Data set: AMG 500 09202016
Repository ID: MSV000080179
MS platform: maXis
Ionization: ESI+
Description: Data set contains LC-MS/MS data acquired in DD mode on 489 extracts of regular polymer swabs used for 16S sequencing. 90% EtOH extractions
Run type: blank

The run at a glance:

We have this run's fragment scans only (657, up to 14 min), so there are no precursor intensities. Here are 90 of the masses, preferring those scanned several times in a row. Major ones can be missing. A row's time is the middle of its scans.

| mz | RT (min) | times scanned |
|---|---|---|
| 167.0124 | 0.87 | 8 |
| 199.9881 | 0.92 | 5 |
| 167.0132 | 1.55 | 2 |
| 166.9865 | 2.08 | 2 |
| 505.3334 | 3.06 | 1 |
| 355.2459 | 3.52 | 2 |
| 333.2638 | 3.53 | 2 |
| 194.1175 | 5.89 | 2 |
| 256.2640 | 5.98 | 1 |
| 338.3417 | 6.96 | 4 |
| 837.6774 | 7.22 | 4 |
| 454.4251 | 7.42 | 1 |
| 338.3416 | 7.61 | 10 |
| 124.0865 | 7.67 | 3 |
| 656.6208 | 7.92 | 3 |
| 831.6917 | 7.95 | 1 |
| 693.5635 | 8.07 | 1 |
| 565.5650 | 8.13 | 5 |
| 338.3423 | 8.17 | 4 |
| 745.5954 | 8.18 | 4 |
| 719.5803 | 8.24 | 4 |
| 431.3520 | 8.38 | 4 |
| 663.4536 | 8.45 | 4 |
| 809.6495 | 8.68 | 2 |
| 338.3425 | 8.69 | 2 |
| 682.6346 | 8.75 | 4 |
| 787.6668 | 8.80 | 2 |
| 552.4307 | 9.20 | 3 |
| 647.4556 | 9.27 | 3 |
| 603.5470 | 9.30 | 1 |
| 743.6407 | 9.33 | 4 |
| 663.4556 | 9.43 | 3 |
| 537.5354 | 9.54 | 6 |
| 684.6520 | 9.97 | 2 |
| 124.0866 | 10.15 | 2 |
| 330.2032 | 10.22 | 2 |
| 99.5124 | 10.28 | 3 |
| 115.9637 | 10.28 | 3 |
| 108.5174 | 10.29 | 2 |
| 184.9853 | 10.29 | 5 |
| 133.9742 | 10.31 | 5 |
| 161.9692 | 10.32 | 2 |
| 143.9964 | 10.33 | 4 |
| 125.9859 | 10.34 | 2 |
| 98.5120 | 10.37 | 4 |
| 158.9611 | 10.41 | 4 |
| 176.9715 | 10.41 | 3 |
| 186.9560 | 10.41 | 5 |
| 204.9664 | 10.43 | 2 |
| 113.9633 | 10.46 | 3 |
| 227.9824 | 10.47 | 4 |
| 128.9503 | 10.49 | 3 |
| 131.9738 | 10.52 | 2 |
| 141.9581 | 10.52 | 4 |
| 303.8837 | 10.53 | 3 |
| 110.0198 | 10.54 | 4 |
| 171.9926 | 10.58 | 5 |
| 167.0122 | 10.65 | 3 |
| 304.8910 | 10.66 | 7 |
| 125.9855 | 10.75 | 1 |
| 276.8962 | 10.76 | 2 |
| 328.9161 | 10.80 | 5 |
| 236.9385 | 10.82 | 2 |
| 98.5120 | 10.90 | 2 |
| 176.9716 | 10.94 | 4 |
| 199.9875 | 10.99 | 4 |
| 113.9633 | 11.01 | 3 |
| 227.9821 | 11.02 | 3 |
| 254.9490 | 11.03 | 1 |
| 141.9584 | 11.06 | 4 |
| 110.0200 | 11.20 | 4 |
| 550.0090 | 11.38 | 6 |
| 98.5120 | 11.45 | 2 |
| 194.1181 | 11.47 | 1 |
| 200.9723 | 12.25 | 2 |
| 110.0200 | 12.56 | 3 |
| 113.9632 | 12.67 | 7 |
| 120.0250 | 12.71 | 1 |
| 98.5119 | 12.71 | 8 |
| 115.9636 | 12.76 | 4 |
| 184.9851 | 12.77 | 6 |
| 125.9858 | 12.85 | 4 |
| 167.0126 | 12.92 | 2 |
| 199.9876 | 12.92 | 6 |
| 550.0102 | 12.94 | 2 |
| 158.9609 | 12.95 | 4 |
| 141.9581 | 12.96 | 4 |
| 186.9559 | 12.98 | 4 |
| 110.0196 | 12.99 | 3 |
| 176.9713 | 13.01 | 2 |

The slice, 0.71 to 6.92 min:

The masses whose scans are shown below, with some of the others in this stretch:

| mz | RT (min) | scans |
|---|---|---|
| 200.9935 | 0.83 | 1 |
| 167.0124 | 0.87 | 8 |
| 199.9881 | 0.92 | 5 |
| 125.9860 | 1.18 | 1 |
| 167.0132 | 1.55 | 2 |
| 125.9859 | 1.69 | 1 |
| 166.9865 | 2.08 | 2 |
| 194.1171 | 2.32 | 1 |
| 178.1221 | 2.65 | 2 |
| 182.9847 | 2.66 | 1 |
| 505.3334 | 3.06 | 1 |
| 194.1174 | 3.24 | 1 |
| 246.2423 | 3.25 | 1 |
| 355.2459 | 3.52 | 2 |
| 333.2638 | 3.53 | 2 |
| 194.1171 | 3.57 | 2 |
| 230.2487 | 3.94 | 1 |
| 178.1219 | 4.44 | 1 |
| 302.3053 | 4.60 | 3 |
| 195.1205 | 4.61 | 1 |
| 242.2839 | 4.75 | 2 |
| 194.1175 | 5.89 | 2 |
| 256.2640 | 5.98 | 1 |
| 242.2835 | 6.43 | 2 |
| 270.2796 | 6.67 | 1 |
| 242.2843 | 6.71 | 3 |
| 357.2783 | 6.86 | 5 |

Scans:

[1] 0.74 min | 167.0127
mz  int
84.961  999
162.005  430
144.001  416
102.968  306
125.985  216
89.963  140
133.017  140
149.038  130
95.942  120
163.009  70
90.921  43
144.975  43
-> Reads as inorganic or metal-containing ion. Estimated probability 0.80.

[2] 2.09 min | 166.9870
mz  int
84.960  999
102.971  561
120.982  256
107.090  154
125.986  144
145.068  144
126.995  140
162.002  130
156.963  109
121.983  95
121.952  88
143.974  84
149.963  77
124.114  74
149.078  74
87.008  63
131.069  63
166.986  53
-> Reads as inorganic or metal-containing ion. Estimated probability 0.80.

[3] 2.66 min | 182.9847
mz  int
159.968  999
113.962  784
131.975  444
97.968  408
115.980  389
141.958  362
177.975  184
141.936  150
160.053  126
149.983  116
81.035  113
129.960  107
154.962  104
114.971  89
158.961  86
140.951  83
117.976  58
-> Reads as inorganic or metal-containing ion. Estimated probability 0.80.

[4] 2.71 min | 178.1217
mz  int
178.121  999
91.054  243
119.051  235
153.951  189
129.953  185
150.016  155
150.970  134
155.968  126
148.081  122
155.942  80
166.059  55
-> Best ion formula, uncertain: C11H16NO+. This scan alone may not settle the call.

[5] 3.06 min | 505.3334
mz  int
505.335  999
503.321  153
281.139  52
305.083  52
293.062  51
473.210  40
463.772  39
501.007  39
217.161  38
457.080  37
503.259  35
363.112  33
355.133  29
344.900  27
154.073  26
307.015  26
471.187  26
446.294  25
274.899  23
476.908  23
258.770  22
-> Best ion formula, uncertain: C34H41N4+. This scan alone may not settle the call.

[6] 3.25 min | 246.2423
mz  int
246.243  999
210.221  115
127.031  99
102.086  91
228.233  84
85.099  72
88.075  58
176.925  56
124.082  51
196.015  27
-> Ion formula C14H32NO2+; adduct and structure open.

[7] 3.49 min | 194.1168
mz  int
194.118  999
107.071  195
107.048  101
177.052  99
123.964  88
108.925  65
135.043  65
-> Ion formula C11H16NO2+; adduct and structure open.

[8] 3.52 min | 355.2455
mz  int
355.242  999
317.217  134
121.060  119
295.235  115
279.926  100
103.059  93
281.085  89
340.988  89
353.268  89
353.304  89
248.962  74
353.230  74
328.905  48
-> Best ion formula, uncertain: C18H36NaO5+. This ion alone may not settle the call.

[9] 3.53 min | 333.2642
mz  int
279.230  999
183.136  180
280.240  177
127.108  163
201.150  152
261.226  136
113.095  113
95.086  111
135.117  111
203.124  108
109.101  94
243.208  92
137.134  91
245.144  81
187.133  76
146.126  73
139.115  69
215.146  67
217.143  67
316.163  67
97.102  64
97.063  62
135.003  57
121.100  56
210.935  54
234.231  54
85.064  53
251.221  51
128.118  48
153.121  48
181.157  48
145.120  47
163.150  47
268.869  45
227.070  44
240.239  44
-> C18H37O5+; most likely C18H36O5 as [M+H]+. No structure assigned. Estimated probability 0.78.
Assigned peaks: 279.230 C18H31O2+ (3 H2O lost); 217.143 C11H21O4+; 187.133 C10H19O3+; 181.157 C12H21O+; 135.117 C10H15+; 109.101 C8H13+; 97.102 C7H13+; 95.086 C7H11+; 85.064 C5H9O+
Candidates for C18H36O5 [M+H]+, with the chance of each: Isophloionolic acid, O=C(O)CCCCCCCC(O)C(O)CCCCCCCCO, p=0.14; 9,10,13-trihydroxystearic acid, CCCCCC(O)CCC(O)C(O)CCCCCCCC(=O)O, p=0.07; 9,10,12-trihydroxyoctadecanoic acid, CCCCCCC(O)CC(O)C(O)CCCCCCCC(=O)O, p=0.05; 9,10,14-trihydroxyoctadecanoic acid, CCCCC(O)CCCC(O)C(O)CCCCCCCC(=O)O, p=0.03; something else, p=0.71

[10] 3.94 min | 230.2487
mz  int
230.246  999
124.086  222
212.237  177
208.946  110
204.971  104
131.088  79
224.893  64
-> Best ion formula, uncertain: C14H32NO+. This scan alone may not settle the call.

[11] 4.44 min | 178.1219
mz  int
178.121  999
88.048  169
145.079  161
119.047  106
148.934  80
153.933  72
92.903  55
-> Best ion formula, uncertain: C11H16NO+. This scan alone may not settle the call.

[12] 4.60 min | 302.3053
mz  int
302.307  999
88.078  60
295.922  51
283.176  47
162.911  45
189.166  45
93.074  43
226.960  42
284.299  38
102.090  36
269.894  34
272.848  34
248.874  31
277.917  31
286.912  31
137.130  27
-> Ion formula C18H40NO2+; adduct and structure open.

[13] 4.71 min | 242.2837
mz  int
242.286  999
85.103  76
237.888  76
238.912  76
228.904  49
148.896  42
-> Ion formula C16H36N+; adduct and structure open.

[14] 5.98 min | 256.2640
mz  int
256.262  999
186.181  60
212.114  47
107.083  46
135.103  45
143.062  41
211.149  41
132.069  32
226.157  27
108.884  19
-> Best ion formula, uncertain: C16H34NO+. This scan alone may not settle the call.

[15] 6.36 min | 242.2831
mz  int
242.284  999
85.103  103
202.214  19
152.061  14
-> Best ion formula, uncertain: C16H36N+.

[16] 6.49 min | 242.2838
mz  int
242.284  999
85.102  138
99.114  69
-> Ion formula C16H36N+; adduct and structure open. Estimated probability 0.97. Likely class: Organonitrogen compounds. This scan alone may not settle the call.
Assigned peaks: 242.284 C16H36N+ precursor; 85.102 C6H13+

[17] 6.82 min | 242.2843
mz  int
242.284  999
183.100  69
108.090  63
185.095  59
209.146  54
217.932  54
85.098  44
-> Ion formula C16H36N+; adduct and structure open.

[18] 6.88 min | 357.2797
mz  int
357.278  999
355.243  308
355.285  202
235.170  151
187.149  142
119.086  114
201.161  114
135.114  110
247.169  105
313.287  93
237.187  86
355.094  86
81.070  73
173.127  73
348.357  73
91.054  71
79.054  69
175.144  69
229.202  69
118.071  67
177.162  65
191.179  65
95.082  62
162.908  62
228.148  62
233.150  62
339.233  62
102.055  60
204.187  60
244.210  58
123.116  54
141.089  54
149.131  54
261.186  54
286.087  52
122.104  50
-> Best ion formula, uncertain: C24H37O2+. This scan alone may not settle the call.

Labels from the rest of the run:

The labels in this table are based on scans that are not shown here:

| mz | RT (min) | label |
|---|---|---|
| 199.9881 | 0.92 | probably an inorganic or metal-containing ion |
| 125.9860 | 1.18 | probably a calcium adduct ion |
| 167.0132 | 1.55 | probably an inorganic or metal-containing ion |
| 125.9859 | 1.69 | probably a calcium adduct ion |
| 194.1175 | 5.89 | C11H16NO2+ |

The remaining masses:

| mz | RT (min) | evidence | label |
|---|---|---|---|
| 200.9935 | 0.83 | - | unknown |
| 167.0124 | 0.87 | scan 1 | probably an inorganic or metal-containing ion |
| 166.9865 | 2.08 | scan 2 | probably an inorganic or metal-containing ion |
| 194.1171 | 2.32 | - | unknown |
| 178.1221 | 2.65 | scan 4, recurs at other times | tentatively C11H16NO+ (perhaps background, or a peak's tail) |
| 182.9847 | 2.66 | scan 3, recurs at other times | probably an inorganic or metal-containing ion (perhaps background, or a peak's tail) |
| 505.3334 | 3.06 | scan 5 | tentatively C34H41N4+ |
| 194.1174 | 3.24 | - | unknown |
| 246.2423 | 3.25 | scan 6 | probably C14H32NO2+ |
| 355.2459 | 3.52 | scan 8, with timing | probably [M+Na]+ of the molecule that gives 333.2638 (C18H36O5) |
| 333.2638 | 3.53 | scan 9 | probably C18H36O5 [M+H]+ |
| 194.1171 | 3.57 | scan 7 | probably C11H16NO2+ |
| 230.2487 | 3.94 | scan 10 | tentatively C14H32NO+ |
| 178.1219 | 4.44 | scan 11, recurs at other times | tentatively C11H16NO+ (perhaps background, or a peak's tail) |
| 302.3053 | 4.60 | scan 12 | probably C18H40NO2+ |
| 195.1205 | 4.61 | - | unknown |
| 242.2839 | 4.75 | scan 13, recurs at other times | probably C16H36N+ (perhaps background, or a peak's tail) |
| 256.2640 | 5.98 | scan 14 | tentatively C16H34NO+ |
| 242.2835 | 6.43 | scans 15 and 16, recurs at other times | tentatively C16H36N+ (perhaps background, or a peak's tail) |
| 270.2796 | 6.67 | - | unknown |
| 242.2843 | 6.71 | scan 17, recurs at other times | probably C16H36N+ (perhaps background, or a peak's tail) |
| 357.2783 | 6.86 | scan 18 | tentatively C24H37O2+ |

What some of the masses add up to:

- At 3.53 min, 2 masses probably come from one molecule, C18H36O5: 333.2638 [M+H]+ and 355.2459 [M+Na]+.